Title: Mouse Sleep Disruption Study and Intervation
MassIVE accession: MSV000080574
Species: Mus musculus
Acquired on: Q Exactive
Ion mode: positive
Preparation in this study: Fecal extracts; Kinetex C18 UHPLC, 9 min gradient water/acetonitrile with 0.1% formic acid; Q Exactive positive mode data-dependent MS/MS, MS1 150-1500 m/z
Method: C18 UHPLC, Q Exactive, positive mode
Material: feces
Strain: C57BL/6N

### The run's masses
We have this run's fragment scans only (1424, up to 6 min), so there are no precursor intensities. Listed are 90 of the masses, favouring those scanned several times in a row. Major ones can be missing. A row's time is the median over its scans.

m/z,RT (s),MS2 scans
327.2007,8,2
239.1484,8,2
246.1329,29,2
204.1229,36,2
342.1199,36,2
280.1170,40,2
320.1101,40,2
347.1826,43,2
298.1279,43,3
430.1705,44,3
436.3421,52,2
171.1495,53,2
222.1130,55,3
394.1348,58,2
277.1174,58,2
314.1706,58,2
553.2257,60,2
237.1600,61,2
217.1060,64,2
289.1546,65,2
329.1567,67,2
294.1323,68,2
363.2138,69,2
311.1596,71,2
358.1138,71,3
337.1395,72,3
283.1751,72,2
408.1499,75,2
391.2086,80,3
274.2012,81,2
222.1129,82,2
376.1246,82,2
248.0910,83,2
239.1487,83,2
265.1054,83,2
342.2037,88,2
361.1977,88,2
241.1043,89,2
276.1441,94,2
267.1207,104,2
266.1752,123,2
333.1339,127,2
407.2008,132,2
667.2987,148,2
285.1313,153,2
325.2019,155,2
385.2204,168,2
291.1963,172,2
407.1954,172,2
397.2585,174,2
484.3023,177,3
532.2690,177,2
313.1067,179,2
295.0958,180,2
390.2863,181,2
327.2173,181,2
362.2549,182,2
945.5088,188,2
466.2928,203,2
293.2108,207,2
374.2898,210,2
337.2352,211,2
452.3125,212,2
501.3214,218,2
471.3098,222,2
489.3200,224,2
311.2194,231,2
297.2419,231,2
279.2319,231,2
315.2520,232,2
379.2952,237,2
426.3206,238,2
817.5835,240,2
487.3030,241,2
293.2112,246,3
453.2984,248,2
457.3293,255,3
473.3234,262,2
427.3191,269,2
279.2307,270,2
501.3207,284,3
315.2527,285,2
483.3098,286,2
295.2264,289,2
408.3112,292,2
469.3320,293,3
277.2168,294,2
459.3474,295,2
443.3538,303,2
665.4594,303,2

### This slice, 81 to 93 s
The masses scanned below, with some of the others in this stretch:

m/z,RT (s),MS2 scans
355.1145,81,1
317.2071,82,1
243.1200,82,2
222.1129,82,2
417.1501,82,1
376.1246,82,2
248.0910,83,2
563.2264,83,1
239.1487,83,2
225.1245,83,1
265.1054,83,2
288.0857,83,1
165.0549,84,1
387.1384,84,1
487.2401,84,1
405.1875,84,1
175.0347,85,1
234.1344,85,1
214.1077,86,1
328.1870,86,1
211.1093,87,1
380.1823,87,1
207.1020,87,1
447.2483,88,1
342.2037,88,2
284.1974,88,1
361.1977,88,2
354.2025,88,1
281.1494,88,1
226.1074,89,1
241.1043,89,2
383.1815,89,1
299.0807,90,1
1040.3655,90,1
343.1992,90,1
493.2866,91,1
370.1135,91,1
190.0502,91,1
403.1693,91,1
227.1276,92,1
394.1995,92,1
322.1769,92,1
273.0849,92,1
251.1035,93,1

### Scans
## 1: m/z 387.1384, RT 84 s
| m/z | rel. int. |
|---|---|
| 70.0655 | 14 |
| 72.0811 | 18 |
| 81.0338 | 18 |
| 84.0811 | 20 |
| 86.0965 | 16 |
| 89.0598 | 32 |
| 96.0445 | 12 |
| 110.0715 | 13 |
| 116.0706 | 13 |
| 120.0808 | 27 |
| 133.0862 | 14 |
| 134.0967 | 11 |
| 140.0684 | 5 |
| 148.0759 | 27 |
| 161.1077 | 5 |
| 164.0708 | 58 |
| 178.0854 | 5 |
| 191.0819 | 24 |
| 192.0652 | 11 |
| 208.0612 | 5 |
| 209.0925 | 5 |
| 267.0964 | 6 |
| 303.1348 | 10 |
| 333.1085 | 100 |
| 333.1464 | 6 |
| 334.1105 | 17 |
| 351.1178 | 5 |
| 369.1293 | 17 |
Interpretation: Precursor loses H2O to 369.1293, 3 H2O to 333.1085. Low-mass fragments fit 161.1077 C10H13N2+, 134.0967 C9H12N+, 120.0808 C8H10N+, 116.0706 C5H10NO2+, 89.0598 C4H9O2+, 86.0965 C5H12N+, 84.0811 C5H10N+, 81.0338 C5H5O+, 72.0811 C4H10N+, 70.0655 C4H8N+. Commonly read as 120.0808 (phenylalanine immonium), 89.0598 (polyethylene glycol unit), 86.0965 (leucine or isoleucine immonium), though other structures fit. Candidate ion formulas, none certain: C16H23N2O9+ 0.33.

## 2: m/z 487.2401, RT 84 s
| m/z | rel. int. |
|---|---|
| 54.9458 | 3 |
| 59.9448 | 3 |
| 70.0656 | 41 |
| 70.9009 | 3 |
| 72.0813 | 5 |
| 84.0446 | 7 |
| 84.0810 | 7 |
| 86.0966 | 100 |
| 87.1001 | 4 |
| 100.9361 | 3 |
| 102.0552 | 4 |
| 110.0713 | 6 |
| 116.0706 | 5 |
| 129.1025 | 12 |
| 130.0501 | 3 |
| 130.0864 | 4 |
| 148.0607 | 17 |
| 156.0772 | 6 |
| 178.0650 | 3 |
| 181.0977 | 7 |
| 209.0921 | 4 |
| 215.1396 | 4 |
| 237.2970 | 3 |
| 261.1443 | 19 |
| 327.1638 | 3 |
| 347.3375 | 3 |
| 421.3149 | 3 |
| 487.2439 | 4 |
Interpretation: Likely formula C21H34N4O9 ([M+H]+, ion C21H35N4O9+). Estimated probability 0.91.
Peak assignments: 487.2439 precursor; 261.1443 C11H21N2O5+; 209.0921 C10H13N2O3+; 181.0977 C9H13N2O2+; 156.0772 C6H10N3O2+; 148.0607 C5H10NO4+; 129.1025 C6H13N2O+; 116.0706 C5H10NO2+; 110.0713 C5H8N3+; 86.0966 C5H12N+; 84.0810 C5H10N+; 84.0446 C4H6NO+; 72.0813 C4H10N+; 70.0656 C4H8N+
Chance of each structure for C21H34N4O9 [M+H]+: 0.07 CC(C)CC(NC(=O)C1CCCN1C(=O)C(N)CCC(=O)O)C(=O)NC(CCC(=O)O)C(=O)O (in silico); 0.03 CCC(C)C(NC(=O)C1CCCN1C(=O)C(N)CCC(=O)O)C(=O)NC(CCC(=O)O)C(=O)O (in silico); 0.90 not listed

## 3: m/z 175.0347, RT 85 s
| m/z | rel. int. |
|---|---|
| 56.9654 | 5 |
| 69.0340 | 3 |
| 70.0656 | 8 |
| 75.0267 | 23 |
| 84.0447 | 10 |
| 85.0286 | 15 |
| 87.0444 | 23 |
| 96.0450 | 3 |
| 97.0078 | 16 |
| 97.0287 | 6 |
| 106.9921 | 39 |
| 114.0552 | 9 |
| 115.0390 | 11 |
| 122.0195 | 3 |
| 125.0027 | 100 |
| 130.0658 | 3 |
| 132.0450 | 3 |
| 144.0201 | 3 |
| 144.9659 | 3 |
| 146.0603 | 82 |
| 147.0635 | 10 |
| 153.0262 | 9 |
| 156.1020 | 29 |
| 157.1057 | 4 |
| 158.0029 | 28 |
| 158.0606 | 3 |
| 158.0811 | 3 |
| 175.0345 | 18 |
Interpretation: Low-mass fragments fit 97.0287 C5H5O2+.

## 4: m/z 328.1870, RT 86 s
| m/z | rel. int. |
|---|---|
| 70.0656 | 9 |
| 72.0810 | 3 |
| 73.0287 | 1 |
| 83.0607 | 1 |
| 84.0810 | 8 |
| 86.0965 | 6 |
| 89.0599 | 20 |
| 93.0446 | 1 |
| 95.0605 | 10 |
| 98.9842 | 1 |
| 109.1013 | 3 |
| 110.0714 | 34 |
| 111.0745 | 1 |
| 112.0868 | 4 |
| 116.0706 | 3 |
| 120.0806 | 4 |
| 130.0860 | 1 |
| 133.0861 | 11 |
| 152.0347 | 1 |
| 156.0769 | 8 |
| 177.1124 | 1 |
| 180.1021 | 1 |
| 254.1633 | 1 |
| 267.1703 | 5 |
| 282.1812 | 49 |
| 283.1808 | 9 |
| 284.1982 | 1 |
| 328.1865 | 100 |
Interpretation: Likely formula C15H25N3O5 ([M+H]+, ion C15H26N3O5+). Estimated probability 0.88.
Peak assignments: 328.1865 precursor; 282.1812 C14H24N3O3+ (loss of CH2O2); 267.1703 C14H23N2O3+ (loss of CH3NO2); 156.0769 C6H10N3O2+; 120.0806 C8H10N+; 116.0706 C5H10NO2+; 112.0868 C5H10N3+; 110.0714 C5H8N3+; 109.1013 C8H13+; 95.0605 C5H7N2+; 89.0599 C4H9O2+; 86.0965 C5H12N+; 84.0810 C5H10N+; 72.0810 C4H10N+; 70.0656 C4H8N+
Chance of each structure for C15H25N3O5 [M+H]+: 0.11 O=C(CCCCCCC(O)CO)NC(Cc1cnc[nH]1)C(=O)O (in silico); 0.89 not listed

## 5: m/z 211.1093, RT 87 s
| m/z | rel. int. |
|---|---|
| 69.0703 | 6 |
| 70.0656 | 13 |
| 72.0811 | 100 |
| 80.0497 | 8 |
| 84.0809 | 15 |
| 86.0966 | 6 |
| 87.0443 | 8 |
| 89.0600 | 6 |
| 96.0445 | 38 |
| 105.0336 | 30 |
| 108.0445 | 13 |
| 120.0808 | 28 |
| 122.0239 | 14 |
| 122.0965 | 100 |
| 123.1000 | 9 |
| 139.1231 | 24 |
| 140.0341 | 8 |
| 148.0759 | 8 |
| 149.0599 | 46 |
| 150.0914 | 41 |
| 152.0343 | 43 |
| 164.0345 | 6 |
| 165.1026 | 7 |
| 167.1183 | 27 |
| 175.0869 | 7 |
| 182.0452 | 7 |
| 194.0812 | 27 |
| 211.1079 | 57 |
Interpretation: Likely formula C10H14N2O3 ([M+H]+, ion C10H15N2O3+). Estimated probability 0.88.
Peak assignments: 211.1079 precursor; 194.0812 C10H12NO3+ (loss of NH3); 175.0869 C10H11N2O+ (loss of 2 H2O); 167.1183 C9H15N2O+ (loss of CO2); 165.1026 C9H13N2O+ (loss of CH2O2); 152.0343 C7H6NO3+ (loss of C3H9N); 150.0914 C9H12NO+ (loss of CH3NO2); 149.0599 C9H9O2+ (loss of CH6N2O); 148.0759 C9H10NO+ (loss of CH5NO2); 140.0341 C6H6NO3+ (loss of C4H9N); 139.1231 C8H15N2+ (loss of C2O3); 122.0965 C8H12N+ (loss of C2H3NO3); 122.0239 C6H4NO2+ (loss of C4H11NO); 120.0808 C8H10N+ (loss of C2H5NO3); 108.0445 C6H6NO+; 105.0336 C7H5O+; 96.0445 C5H6NO+; 89.0600 C4H9O2+; 87.0443 C4H7O2+; 86.0966 C5H12N+; 84.0809 C5H10N+; 80.0497 C5H6N+; 72.0811 C4H10N+; 70.0656 C4H8N+; 69.0703 C5H9+
Chance of each structure for C10H14N2O3 [M+H]+: 0.12 NCCCCn1c(C=O)ccc1C(=O)O (in silico); 0.88 not listed

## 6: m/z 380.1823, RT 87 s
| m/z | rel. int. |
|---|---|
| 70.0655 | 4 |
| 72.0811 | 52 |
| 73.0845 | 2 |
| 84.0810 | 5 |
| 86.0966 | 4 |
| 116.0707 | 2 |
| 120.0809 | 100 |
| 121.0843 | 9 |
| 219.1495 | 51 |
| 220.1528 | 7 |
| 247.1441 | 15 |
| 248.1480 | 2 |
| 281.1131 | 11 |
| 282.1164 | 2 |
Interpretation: [M+H]+ of C18H25N3O6; a weak lead is Val-Phe-Asp, CC(C)C(N)C(=O)NC(Cc1ccccc1)C(=O)NC(CC(=O)O)C(=O)O or something close to it. Estimated probability 0.63.
Peak assignments: 281.1131 C13H17N2O5+ (loss of C5H9NO); 247.1441 C14H19N2O2+; 219.1495 C13H19N2O+; 120.0809 C8H10N+; 86.0966 C5H12N+; 84.0810 C5H10N+; 72.0811 C4H10N+; 70.0655 C4H8N+

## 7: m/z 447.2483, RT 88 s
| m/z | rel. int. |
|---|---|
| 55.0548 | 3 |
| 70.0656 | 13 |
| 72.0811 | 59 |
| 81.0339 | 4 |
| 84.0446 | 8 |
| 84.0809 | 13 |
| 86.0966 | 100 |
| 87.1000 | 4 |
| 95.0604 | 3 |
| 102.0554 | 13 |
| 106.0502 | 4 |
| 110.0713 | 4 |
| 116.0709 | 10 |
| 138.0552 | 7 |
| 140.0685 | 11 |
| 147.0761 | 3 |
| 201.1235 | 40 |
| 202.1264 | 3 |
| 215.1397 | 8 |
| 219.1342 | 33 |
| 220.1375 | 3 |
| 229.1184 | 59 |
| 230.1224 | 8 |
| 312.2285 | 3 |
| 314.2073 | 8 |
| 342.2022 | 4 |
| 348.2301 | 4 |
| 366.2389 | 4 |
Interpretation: Best ion formula, uncertain: C19H35N4O8+. This scan alone may not settle the call. Estimated probability 0.72.
Peak assignments: 342.2022 C16H28N3O5+; 314.2073 C15H28N3O4+; 229.1184 C10H17N2O4+; 219.1342 C9H19N2O4+; 215.1397 C10H19N2O3+; 201.1235 C9H17N2O3+; 140.0685 C5H8N4O+•; 138.0552 C7H8NO2+; 116.0709 C5H10NO2+; 102.0554 C4H8NO2+; 86.0966 C5H12N+; 84.0809 C5H10N+; 84.0446 C4H6NO+; 72.0811 C4H10N+; 70.0656 C4H8N+

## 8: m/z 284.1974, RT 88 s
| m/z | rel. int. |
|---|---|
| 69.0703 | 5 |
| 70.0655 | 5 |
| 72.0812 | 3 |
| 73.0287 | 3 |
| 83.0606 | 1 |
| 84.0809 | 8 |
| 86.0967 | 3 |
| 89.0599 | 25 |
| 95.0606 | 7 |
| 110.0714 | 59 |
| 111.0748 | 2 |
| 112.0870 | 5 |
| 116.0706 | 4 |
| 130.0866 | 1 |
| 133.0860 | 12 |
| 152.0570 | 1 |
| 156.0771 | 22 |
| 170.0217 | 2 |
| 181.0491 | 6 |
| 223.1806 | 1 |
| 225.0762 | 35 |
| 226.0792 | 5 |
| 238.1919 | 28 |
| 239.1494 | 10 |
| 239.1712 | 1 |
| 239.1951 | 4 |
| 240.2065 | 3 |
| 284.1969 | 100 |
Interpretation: Likely formula C14H25N3O3 ([M+H]+, ion C14H26N3O3+). Estimated probability 0.71.
Peak assignments: 284.1969 precursor; 240.2065 C13H26N3O+ (loss of CO2); 238.1919 C13H24N3O+ (loss of CH2O2); 156.0771 C6H10N3O2+; 116.0706 C5H10NO2+; 112.0870 C5H10N3+; 110.0714 C5H8N3+; 95.0606 C5H7N2+; 86.0967 C5H12N+; 84.0809 C5H10N+; 73.0287 C3H5O2+; 72.0812 C4H10N+; 70.0655 C4H8N+; 69.0703 C5H9+

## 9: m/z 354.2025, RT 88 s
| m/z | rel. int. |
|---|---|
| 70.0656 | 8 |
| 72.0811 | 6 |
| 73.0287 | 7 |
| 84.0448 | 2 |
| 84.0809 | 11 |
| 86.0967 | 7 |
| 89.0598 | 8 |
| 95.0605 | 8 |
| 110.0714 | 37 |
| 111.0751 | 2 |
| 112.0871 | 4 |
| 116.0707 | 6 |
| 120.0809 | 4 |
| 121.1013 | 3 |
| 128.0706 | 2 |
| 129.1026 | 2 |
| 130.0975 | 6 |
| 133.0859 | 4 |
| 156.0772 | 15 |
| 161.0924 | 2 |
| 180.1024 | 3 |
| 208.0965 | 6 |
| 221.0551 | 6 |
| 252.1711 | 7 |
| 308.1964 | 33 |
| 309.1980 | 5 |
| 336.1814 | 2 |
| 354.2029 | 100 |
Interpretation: Likely formula C17H27N3O5 ([M+H]+, ion C17H28N3O5+). Estimated probability 0.70.
Peak assignments: 354.2029 precursor; 308.1964 C16H26N3O3+ (loss of CH2O2); 252.1711 C13H22N3O2+; 208.0965 C11H14NO3+; 180.1024 C10H14NO2+; 161.0924 C6H13N2O3+; 156.0772 C6H10N3O2+; 130.0975 C5H12N3O+; 129.1026 C6H13N2O+; 128.0706 C6H10NO2+; 120.0809 C8H10N+; 116.0707 C5H10NO2+; 112.0871 C5H10N3+; 110.0714 C5H8N3+; 95.0605 C5H7N2+; 86.0967 C5H12N+; 84.0809 C5H10N+; 84.0448 C4H6NO+; 73.0287 C3H5O2+; 72.0811 C4H10N+; 70.0656 C4H8N+

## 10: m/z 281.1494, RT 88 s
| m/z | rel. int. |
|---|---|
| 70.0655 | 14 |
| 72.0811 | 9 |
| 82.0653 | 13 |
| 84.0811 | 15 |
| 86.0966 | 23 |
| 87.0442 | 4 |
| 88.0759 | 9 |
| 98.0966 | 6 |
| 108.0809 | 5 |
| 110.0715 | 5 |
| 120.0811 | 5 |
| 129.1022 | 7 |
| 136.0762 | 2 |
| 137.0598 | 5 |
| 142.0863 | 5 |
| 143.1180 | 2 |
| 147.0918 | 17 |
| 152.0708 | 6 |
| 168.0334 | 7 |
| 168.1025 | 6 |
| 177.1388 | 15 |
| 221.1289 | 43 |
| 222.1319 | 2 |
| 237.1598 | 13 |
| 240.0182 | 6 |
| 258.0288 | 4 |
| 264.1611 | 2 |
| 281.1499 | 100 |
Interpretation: Best ion formula, uncertain: C14H21N2O4+. Estimated probability 0.53.
Peak assignments: 281.1499 precursor; 237.1598 C13H21N2O2+ (loss of CO2); 221.1289 C12H17N2O2+ (loss of C2H4O2); 177.1388 C11H17N2+; 168.1025 C9H14NO2+; 152.0708 C8H10NO2+; 147.0918 C9H11N2+; 143.1180 C7H15N2O+; 142.0863 C7H12NO2+; 137.0598 C8H9O2+; 136.0762 C8H10NO+; 129.1022 C6H13N2O+; 120.0811 C8H10N+; 108.0809 C7H10N+; 98.0966 C6H12N+; 88.0759 C4H10NO+; 87.0442 C4H7O2+; 86.0966 C5H12N+; 84.0811 C5H10N+; 82.0653 C5H8N+; 72.0811 C4H10N+; 70.0655 C4H8N+

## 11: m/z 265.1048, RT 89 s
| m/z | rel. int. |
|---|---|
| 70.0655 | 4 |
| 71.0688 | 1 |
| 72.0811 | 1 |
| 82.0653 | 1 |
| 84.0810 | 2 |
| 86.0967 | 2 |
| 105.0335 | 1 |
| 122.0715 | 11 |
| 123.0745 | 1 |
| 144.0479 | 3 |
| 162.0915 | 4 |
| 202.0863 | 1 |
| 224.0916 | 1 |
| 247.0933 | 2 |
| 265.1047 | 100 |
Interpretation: Precursor loses H2O to 247.0933. Low-mass fragments fit 86.0967 C5H12N+, 84.0810 C5H10N+, 82.0653 C5H8N+, 72.0811 C4H10N+, 70.0655 C4H8N+. Commonly read as 86.0967 (leucine or isoleucine immonium), 84.0810 (lysine or pipecolate immonium), 70.0655 (proline immonium), though other structures fit.

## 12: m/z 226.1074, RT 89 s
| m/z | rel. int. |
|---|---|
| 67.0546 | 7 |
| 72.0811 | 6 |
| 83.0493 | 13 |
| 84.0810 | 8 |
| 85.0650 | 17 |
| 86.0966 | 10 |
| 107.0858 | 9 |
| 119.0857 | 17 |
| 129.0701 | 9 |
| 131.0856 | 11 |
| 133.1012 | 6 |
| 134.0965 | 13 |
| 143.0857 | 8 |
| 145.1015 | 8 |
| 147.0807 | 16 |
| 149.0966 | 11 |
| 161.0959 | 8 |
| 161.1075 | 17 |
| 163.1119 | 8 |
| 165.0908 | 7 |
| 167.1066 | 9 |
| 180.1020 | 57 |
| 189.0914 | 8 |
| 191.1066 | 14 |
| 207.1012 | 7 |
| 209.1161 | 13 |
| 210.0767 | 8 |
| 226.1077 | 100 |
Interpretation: Likely formula C11H15NO4 ([M+H]+, ion C11H16NO4+). Estimated probability 0.82.
Peak assignments: 226.1077 precursor; 210.0767 C10H12NO4+ (loss of CH4); 180.1020 C10H14NO2+ (loss of CH2O2); 167.1066 C10H15O2+ (loss of CHNO2); 165.0908 C10H13O2+ (loss of CH3NO2); 149.0966 C10H13O+ (loss of CH3NO3); 147.0807 C10H11O+ (loss of CH5NO3); 134.0965 C9H12N+ (loss of C2H4O4); 131.0856 C10H11+ (loss of CH5NO4); 129.0701 C10H9+; 119.0857 C9H11+; 107.0858 C8H11+; 86.0966 C5H12N+; 85.0650 C5H9O+; 84.0810 C5H10N+; 83.0493 C5H7O+; 72.0811 C4H10N+; 67.0546 C5H7+

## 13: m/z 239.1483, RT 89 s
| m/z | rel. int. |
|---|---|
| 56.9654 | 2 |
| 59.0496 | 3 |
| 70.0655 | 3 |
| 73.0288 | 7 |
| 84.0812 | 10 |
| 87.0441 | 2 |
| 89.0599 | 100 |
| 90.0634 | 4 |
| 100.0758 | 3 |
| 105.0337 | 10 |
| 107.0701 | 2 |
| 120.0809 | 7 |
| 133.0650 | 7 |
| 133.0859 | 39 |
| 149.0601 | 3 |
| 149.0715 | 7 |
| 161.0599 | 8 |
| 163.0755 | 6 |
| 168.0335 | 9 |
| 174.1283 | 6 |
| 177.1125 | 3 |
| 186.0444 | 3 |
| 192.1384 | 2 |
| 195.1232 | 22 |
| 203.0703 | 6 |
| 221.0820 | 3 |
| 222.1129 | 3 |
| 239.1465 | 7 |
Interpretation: Low-mass fragments fit 89.0599 C4H9O2+, 84.0812 C5H10N+. Commonly read as 89.0599 (polyethylene glycol unit), though other structures fit.

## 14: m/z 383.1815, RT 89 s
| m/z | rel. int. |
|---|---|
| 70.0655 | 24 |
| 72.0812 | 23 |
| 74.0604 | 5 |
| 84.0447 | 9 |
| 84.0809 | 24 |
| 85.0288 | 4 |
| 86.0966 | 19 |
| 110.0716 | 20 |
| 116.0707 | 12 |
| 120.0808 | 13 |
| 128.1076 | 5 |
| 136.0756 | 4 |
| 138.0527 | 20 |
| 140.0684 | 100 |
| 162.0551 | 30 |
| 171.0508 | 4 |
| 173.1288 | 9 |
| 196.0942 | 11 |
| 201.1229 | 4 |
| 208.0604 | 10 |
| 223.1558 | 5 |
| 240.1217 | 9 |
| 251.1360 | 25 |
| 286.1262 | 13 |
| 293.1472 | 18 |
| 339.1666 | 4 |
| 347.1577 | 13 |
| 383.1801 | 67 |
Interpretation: Low-mass fragments fit 120.0808 C8H10N+, 116.0707 C5H10NO2+, 86.0966 C5H12N+, 84.0809 C5H10N+, 84.0447 C4H6NO+, 74.0604 C3H8NO+, 72.0812 C4H10N+, 70.0655 C4H8N+. Commonly read as 86.0966 (leucine or isoleucine immonium), 84.0809 (lysine or pipecolate immonium), 70.0655 (proline immonium), though other structures fit.

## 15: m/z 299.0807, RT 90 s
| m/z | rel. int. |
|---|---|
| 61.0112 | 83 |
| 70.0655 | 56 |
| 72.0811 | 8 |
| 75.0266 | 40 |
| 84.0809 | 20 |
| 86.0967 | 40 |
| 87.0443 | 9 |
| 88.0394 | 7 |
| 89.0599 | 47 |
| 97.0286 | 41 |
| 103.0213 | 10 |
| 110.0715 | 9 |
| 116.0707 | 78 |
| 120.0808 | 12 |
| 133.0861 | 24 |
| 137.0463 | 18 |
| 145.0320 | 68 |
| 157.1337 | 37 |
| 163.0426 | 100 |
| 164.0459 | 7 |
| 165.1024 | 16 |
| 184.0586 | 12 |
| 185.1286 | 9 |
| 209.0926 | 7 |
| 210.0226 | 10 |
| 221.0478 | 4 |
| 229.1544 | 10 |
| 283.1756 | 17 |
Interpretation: Tentatively 5'-Methylthioinosine, CSCC1OC(n2cnc3c(=O)[nH]cnc32)C(O)C1O (C11H14N4O4S, [M+H]+). Estimated probability 0.67. Class: 5'-deoxyribonucleosides.
Peak assignments: 210.0226 C9H8NO3S+ (loss of C2H7N3O); 209.0926 C10H13N2O3+ (loss of CH2N2OS); 184.0586 C6H8N4O3+•; 165.1024 C9H13N2O+; 163.0426 C6H11O3S+; 145.0320 C6H9O2S+; 137.0463 C5H5N4O+; 120.0808 C8H10N+; 116.0707 C5H10NO2+; 110.0715 C5H8N3+; 103.0213 C4H7OS+; 97.0286 C5H5O2+; 89.0599 C4H9O2+; 88.0394 C3H6NO2+; 87.0443 C4H7O2+; 86.0967 C5H12N+; 84.0809 C5H10N+; 75.0266 C3H7S+; 72.0811 C4H10N+; 70.0655 C4H8N+; 61.0112 C2H5S+
Chance of each structure for C11H14N4O4S [M+H]+: 0.67 5'-Methylthioinosine, CSCC1OC(n2cnc3c(=O)[nH]cnc32)C(O)C1O; 0.06 CSC1OC(Cn2cnc3c(=O)[nH]cnc32)C(O)C1O; 0.27 not listed

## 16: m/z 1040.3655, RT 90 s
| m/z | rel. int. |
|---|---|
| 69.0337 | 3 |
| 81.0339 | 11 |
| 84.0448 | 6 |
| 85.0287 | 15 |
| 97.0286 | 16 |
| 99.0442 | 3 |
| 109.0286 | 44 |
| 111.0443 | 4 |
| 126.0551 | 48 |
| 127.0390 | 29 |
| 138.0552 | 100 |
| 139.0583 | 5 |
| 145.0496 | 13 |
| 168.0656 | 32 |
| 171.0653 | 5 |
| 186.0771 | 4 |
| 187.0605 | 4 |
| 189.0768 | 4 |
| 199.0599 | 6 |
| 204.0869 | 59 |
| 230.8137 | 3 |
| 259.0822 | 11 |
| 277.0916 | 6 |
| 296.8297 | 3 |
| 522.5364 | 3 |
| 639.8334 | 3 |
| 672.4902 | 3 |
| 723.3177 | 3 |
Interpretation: Low-mass fragments fit 85.0287 C4H5O2+, 84.0448 C4H6NO+, 81.0339 C5H5O+.

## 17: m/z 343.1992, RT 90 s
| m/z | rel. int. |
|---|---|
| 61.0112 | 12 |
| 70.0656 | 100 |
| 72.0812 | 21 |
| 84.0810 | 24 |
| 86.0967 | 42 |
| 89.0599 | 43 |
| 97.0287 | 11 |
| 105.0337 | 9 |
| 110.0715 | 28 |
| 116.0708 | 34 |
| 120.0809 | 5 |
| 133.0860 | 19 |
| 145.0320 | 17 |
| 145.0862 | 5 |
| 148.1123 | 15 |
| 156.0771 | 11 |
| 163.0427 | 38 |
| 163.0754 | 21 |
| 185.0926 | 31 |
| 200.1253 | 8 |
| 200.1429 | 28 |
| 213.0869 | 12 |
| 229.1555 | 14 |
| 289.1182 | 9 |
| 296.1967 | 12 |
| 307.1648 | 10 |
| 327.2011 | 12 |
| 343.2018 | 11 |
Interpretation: Likely formula C15H26N4O5 ([M+H]+, ion C15H27N4O5+). This scan alone may not settle the call. Estimated probability 0.90.
Peak assignments: 343.2018 precursor; 229.1555 C11H21N2O3+; 213.0869 C9H13N2O4+; 200.1429 C14H18N+; 185.0926 C8H13N2O3+; 163.0754 C10H11O2+; 156.0771 C6H10N3O2+; 148.1123 C10H14N+; 145.0862 C7H13O3+; 120.0809 C8H10N+; 116.0708 C5H10NO2+; 110.0715 C5H8N3+; 105.0337 C7H5O+; 97.0287 C5H5O2+; 89.0599 C4H9O2+; 86.0967 C5H12N+; 84.0810 C5H10N+; 72.0812 C4H10N+; 70.0656 C4H8N+

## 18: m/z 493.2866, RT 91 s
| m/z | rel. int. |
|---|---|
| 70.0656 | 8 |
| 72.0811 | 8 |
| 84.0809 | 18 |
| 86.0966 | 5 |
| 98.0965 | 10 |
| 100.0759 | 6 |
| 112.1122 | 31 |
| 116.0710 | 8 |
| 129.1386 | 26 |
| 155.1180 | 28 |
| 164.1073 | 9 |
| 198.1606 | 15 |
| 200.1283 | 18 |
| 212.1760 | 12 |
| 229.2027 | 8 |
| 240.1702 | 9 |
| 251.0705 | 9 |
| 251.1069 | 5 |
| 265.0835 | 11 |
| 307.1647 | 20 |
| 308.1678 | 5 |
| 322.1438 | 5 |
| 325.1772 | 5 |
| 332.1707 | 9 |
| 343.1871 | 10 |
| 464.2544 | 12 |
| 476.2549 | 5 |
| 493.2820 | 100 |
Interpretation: Low-mass fragments fit 129.1386 C7H17N2+, 116.0710 C5H10NO2+, 112.1122 C7H14N+, 98.0965 C6H12N+, 86.0966 C5H12N+, 84.0809 C5H10N+, 72.0811 C4H10N+, 70.0656 C4H8N+. Commonly read as 86.0966 (leucine or isoleucine immonium), 84.0809 (lysine or pipecolate immonium), 70.0656 (proline immonium), though other structures fit.

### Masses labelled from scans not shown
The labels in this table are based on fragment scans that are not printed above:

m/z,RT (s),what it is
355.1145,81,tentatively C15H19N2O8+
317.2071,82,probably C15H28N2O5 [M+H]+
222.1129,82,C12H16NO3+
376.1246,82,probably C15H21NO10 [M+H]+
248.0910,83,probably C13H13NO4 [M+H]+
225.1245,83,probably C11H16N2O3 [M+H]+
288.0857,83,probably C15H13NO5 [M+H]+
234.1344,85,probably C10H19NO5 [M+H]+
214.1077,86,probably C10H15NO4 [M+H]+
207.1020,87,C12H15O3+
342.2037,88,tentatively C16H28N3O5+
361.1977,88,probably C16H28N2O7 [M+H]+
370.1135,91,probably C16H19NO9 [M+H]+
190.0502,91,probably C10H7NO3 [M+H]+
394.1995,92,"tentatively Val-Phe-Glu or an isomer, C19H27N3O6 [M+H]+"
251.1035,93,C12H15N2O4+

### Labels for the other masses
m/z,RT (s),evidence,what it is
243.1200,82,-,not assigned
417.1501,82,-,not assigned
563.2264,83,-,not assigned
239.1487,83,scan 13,not assigned
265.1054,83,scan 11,not assigned
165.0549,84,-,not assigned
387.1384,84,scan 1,not assigned
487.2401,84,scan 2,probably C21H34N4O9 [M+H]+
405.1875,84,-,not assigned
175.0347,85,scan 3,not assigned
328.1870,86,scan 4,probably C15H25N3O5 [M+H]+
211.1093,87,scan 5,probably C10H14N2O3 [M+H]+
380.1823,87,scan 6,"tentatively Val-Phe-Asp or an isomer, C18H25N3O6 [M+H]+"
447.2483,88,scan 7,tentatively C19H35N4O8+
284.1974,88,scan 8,probably C14H25N3O3 [M+H]+
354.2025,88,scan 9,probably C17H27N3O5 [M+H]+
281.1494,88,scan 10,tentatively C14H21N2O4+
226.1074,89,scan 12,probably C11H15NO4 [M+H]+
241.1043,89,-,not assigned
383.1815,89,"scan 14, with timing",probably [M+Na]+ of the molecule that gives 361.1977 (C16H28N2O7)
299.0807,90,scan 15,"tentatively 5'-Methylthioinosine, C11H14N4O4S [M+H]+"
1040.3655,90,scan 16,not assigned
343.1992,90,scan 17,probably C15H26N4O5 [M+H]+
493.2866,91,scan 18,not assigned
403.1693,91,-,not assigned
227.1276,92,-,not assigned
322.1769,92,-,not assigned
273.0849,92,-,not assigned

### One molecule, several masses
- At 88 s, 2 masses probably come from one molecule, C16H28N2O7: 361.1977 [M+H]+ and 383.1815 [M+Na]+.